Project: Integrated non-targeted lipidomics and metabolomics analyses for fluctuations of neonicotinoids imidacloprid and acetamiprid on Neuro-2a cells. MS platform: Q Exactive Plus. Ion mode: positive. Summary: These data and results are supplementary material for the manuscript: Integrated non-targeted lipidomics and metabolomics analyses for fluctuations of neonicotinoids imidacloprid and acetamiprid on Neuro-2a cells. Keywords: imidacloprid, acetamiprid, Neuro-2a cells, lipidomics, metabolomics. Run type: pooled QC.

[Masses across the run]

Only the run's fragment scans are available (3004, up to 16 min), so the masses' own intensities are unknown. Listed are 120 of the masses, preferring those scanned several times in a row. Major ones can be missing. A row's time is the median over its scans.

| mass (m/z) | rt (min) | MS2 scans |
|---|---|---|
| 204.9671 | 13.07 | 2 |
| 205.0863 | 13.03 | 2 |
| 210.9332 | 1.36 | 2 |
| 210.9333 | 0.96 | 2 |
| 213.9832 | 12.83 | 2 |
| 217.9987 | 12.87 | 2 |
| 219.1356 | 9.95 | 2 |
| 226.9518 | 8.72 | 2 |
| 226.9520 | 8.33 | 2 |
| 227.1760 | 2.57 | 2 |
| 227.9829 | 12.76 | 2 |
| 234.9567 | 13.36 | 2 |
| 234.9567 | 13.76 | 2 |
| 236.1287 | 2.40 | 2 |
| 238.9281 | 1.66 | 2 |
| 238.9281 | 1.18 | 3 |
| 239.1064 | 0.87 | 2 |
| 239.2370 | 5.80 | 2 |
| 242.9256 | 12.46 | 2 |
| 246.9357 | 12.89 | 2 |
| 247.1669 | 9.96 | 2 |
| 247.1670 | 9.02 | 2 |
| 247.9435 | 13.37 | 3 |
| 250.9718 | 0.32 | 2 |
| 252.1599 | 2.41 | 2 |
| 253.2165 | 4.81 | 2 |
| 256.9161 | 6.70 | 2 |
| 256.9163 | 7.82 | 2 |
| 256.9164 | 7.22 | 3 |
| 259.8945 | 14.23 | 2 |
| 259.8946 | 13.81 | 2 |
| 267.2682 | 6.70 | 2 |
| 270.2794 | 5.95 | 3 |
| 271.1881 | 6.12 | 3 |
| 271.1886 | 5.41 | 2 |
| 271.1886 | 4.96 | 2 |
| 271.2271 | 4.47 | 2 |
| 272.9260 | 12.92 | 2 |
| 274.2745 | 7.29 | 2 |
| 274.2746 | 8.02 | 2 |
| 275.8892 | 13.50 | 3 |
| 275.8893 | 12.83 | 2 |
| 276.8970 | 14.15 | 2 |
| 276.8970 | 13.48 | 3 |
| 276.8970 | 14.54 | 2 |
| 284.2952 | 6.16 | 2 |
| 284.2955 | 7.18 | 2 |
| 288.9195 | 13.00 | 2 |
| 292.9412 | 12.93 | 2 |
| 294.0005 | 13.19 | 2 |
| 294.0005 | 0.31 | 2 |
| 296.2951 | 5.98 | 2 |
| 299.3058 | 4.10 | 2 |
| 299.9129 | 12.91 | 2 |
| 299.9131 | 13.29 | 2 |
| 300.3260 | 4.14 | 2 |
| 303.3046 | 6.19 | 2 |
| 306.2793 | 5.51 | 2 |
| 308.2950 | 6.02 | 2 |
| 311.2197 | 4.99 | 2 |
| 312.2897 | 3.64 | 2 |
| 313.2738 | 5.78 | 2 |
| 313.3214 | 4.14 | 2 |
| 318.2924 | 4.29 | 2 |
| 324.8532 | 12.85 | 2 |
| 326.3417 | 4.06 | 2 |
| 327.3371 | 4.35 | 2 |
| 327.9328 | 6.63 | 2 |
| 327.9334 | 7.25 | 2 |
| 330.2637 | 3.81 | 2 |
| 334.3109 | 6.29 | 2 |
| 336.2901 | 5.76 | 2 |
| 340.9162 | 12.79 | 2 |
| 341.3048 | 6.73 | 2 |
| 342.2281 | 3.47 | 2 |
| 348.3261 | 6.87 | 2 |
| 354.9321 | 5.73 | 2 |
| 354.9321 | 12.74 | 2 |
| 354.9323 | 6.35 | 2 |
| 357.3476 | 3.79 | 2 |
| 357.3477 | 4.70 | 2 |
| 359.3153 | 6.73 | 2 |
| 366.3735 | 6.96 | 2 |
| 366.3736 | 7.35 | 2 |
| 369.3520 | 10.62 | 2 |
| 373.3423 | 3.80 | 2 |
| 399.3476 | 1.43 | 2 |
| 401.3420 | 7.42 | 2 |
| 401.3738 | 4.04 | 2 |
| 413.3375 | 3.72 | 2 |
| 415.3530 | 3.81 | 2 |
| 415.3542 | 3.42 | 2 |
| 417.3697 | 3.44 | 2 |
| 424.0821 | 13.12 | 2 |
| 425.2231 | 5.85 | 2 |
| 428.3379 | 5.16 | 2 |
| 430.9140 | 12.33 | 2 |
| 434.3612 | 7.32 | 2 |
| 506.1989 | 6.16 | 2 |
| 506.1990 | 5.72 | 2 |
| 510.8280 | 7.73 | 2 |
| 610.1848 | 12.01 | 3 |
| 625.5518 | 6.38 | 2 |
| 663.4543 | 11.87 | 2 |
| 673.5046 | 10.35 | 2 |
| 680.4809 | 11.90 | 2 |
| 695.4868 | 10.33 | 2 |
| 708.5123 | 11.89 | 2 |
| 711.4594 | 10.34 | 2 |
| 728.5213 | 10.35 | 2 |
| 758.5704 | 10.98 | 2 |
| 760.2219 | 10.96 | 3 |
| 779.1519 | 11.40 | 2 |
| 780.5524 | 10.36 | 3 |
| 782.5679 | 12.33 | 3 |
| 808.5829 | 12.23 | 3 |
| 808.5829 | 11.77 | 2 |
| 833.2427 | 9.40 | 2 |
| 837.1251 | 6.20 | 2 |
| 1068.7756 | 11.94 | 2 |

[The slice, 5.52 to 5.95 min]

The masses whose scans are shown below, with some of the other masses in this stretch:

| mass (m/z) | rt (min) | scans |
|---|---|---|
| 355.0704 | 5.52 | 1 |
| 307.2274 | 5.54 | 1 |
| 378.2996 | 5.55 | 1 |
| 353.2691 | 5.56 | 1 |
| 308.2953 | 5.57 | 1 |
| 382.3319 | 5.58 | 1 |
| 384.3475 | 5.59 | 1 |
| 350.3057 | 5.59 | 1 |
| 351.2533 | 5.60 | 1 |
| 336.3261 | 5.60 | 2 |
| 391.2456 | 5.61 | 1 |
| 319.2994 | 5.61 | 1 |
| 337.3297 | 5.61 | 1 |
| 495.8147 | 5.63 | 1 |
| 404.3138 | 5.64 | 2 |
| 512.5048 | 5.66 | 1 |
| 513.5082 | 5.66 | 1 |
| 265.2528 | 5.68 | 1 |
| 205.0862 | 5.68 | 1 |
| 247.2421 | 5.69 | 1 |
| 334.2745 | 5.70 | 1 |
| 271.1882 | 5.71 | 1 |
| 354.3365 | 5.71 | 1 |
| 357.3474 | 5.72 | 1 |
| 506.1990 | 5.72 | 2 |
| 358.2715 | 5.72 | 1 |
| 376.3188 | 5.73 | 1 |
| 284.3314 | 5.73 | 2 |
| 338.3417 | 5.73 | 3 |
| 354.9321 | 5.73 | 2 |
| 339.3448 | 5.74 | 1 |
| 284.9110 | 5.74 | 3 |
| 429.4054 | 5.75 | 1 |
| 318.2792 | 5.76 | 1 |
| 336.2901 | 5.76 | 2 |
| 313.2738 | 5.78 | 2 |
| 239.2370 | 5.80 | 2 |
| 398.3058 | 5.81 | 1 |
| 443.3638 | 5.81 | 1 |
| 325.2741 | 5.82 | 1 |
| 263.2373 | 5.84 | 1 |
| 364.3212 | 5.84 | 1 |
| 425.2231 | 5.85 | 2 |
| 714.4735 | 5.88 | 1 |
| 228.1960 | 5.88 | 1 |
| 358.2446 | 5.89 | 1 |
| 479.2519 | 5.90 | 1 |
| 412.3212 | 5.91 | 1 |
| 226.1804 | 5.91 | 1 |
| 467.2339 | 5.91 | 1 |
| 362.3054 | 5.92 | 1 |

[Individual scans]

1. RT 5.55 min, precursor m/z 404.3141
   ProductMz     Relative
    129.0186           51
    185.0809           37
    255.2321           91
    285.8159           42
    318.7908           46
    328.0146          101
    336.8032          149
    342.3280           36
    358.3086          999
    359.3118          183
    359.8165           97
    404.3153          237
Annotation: The ion is C23H43NNaO3+. This ion alone may not settle the call.

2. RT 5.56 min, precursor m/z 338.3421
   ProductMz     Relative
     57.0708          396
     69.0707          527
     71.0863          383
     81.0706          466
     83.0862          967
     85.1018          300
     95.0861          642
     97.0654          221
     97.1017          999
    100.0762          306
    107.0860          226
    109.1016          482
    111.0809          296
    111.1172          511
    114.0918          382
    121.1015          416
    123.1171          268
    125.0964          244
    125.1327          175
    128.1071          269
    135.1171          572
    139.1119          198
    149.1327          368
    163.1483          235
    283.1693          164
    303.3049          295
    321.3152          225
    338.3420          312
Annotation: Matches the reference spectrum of FA 22:1 amide: C22H43NO, ion [M+H]+. Belongs to fatty acid amide.

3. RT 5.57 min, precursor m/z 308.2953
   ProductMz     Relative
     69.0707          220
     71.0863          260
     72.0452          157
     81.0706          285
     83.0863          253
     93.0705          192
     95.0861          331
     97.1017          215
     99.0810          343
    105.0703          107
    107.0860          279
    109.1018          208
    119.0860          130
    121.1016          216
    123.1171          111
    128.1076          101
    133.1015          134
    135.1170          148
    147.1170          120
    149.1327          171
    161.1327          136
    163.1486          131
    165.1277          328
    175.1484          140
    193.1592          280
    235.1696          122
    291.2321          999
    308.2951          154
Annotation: Tentative composition C20H38NO+. Likely class: Fatty Acyls. This scan alone may not settle the call.

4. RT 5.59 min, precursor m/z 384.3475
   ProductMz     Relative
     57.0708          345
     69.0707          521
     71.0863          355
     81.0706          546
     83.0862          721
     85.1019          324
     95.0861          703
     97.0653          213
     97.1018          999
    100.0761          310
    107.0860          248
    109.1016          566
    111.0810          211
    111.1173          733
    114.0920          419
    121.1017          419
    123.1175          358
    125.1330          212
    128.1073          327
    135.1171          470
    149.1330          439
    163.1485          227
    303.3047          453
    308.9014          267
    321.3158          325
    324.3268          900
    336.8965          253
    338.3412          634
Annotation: The ion is C23H46NO3+.

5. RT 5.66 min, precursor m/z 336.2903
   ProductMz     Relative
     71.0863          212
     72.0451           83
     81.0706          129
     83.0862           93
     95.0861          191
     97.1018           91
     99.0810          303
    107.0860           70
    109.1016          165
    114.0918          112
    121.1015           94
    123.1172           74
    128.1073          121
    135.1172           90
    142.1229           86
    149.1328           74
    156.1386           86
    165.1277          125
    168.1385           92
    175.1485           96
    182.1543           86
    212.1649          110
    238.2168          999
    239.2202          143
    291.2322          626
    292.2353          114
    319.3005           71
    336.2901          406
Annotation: Likely formula C21H37NO2 ([M+H]+, ion C21H38NO2+).

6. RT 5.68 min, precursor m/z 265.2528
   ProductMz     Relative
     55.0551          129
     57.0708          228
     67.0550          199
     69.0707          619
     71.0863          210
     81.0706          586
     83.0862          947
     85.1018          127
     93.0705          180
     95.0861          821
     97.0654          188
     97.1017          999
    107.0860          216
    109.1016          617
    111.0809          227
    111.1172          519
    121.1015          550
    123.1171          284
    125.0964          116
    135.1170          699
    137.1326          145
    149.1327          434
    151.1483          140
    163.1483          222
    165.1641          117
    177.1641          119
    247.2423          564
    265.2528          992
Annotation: The ion is C18H33O+. Likely class: Fatty Acyls.

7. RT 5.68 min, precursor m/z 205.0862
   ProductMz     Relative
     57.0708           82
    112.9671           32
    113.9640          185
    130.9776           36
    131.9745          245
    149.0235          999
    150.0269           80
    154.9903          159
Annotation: [M+H-H2O]+ of C12H14O4; probably Monobutyl phthalate, CCCCOC(=O)c1ccccc1C(=O)O or a near isomer. Likely class: Benzene and substituted derivatives.
Possible structures for C12H14O4 [M+H-H2O]+ (probability): Monobutyl phthalate, CCCCOC(=O)c1ccccc1C(=O)O (36%) | none of these (64%)

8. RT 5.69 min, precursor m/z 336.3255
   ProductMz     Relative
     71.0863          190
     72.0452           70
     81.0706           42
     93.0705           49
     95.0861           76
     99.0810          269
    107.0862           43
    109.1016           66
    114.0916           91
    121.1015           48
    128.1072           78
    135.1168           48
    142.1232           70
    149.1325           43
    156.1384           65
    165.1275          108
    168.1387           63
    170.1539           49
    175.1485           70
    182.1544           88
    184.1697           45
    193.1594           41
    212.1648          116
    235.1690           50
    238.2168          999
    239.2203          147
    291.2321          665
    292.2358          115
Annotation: Tentative composition C22H42NO+. This scan alone may not settle the call.

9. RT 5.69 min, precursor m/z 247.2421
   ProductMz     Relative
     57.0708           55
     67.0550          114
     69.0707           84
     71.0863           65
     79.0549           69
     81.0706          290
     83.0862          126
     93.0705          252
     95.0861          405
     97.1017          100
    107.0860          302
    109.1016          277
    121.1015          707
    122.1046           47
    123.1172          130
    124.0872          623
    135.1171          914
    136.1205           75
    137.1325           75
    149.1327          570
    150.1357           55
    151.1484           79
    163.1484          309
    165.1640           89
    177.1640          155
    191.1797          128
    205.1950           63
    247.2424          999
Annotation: The ion is C18H31+.

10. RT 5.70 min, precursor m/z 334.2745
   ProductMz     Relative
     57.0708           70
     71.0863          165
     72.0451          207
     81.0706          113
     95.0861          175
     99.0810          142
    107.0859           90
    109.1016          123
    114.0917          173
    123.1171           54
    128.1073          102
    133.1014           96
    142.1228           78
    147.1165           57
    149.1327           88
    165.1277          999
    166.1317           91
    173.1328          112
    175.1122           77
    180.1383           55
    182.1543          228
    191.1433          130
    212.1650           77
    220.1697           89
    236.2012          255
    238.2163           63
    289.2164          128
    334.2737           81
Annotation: Tentative composition C21H36NO2+.

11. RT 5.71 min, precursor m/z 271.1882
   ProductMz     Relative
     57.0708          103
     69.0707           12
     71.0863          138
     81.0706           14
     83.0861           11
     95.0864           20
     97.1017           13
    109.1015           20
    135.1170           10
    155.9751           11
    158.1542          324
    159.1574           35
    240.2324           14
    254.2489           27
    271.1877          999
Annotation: Low-mass fragments fit 71.0863 C5H11+, 57.0708 C4H9+.

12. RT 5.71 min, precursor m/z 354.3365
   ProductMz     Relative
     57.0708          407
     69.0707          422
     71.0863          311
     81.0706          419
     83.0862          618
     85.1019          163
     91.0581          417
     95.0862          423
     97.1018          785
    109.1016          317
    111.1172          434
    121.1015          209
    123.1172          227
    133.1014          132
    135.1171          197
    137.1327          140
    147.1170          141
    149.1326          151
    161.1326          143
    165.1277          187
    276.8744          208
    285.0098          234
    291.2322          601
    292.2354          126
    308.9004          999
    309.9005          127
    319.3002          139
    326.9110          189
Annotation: Tentative composition C22H44NO2+. This ion alone may not settle the call.

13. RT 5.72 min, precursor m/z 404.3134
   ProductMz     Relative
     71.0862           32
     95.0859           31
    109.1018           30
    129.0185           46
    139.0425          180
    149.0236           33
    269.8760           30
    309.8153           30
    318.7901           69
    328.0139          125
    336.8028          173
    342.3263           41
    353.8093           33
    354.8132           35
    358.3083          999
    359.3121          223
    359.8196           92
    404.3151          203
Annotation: Ranked ion formulas (unconfirmed): C20H42N3O5+, score 0.12. Neutral losses: CH2O2 to 358.3083.

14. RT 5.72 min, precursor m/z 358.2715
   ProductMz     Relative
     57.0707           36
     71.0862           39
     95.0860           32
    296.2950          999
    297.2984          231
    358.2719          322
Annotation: Comes out with scan 5, and the two masses fit one molecule, C21H37NO2, as [M+H]+ there and [M+Na]+ here. So this ion is probably C21H37NNaO2+.

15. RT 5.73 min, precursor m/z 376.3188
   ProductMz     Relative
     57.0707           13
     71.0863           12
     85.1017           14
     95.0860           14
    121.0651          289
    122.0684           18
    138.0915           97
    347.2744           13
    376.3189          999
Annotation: Tentative composition C22H43NNaO2+. This ion alone may not settle the call.

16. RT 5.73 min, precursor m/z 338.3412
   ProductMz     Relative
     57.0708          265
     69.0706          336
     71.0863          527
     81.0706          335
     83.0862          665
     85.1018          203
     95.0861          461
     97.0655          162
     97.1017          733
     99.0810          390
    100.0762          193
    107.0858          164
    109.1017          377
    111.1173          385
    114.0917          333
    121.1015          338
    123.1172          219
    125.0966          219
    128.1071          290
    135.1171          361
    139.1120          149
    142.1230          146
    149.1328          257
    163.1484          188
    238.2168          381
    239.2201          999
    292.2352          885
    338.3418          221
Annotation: A weak lead: FA 22:1 amide, C22H43NO, [M+H]+.

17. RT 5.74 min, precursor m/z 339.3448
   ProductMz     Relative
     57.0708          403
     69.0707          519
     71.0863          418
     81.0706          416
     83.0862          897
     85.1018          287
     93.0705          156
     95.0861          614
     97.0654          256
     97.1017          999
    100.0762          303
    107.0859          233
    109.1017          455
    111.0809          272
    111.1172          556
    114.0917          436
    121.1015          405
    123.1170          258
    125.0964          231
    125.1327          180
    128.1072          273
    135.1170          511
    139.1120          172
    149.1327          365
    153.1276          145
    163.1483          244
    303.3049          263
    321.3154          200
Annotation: Lipid FA 22:1 amide (C22H43NO, [M+H]+); chains and positions are not fixed. The selected precursor is its M+1 isotope peak.

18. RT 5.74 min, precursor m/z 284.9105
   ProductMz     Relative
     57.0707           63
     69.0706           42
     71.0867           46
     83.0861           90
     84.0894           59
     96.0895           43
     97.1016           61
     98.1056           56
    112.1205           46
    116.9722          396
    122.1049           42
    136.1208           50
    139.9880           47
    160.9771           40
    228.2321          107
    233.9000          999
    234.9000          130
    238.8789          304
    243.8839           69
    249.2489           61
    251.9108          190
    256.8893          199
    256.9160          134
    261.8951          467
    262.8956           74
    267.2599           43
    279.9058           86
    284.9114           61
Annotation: Reads as inorganic or metal-containing ion.

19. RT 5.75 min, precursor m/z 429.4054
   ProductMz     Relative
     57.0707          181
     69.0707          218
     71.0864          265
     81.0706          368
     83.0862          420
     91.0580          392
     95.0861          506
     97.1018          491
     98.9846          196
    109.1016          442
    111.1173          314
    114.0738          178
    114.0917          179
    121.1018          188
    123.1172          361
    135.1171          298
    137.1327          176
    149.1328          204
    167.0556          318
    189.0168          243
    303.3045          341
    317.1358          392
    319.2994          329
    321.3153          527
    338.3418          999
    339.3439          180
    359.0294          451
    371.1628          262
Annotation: Tentative composition C25H53N2O3+.

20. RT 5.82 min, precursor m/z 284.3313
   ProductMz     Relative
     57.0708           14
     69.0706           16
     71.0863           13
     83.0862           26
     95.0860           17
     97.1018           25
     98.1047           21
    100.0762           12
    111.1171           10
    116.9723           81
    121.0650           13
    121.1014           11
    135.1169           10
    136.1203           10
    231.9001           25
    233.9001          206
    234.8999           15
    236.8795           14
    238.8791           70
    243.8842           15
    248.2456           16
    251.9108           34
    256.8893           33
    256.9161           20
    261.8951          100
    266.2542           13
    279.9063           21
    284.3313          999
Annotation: Reads as inorganic or metal-containing ion.

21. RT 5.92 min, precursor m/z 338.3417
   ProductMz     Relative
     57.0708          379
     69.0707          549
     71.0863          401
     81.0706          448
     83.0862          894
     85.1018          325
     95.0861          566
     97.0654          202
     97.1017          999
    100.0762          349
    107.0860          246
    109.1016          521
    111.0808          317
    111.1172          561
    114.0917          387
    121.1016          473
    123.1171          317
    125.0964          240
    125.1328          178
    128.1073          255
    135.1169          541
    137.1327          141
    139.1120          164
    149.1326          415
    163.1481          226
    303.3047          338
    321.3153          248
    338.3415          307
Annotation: The ion is C22H44NO+. Likely class: Fatty Acyls.

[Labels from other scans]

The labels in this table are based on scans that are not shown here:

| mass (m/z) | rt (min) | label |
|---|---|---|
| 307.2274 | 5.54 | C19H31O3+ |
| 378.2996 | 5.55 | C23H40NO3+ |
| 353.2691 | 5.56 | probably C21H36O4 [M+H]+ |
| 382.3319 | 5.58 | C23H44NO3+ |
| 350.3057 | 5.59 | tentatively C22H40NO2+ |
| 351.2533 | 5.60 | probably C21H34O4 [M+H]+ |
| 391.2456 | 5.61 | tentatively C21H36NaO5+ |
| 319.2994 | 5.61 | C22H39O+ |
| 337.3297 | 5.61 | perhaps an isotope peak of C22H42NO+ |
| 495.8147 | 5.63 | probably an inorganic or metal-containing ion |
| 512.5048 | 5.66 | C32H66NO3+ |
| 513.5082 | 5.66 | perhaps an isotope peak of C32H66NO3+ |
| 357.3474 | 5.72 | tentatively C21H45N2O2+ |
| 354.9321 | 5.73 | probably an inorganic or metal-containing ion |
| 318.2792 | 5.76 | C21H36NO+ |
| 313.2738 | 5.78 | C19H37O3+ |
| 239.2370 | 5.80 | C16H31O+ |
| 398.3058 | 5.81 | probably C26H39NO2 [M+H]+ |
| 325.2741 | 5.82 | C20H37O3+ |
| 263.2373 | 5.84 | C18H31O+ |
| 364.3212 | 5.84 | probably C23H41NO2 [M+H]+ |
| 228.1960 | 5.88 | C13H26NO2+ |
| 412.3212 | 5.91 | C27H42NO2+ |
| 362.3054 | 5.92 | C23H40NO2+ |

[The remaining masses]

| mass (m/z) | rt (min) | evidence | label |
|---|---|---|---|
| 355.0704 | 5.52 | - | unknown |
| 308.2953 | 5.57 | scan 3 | tentatively C20H38NO+ |
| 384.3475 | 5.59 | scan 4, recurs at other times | C23H46NO3+ (perhaps background, or a peak's tail) |
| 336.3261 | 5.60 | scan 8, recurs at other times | tentatively C22H42NO+ (perhaps background, or a peak's tail) |
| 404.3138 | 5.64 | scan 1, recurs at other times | probably C23H43NNaO3+ (perhaps background, or a peak's tail) |
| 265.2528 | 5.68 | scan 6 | C18H33O+ |
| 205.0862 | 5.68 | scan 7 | likely Monobutyl phthalate or an isomer, C12H14O4 [M+H-H2O]+, usually a lab contaminant |
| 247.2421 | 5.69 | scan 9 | C18H31+ |
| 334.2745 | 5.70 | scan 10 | tentatively C21H36NO2+ |
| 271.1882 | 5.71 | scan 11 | unknown |
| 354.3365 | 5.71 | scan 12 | tentatively C22H44NO2+ |
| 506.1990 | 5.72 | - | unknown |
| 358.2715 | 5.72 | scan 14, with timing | probably [M+Na]+ of the molecule that gives 336.2901 (C21H37NO2) |
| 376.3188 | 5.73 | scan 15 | tentatively C22H43NNaO2+ |
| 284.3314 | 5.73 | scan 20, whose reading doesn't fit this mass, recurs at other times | unknown (perhaps background, or a peak's tail) |
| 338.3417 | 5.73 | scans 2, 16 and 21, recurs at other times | putatively FA 22:1 amide, C22H43NO [M+H]+, usually a lab contaminant (perhaps background, or a peak's tail) |
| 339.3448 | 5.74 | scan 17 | perhaps an isotope peak of C22H44NO+ |
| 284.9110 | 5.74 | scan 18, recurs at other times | probably an inorganic or metal-containing ion (perhaps background, or a peak's tail) |
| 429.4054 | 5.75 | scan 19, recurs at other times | tentatively C25H53N2O3+ (perhaps background, or a peak's tail) |
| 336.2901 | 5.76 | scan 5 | probably C21H37NO2 [M+H]+ |
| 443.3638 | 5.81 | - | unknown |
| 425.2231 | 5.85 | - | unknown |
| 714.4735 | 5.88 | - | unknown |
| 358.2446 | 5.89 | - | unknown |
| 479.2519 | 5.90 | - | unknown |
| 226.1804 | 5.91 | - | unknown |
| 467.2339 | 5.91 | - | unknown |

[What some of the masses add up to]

- At 5.76 min, 2 masses probably come from one molecule, C21H37NO2: 336.2901 [M+H]+ and 358.2715 [M+Na]+.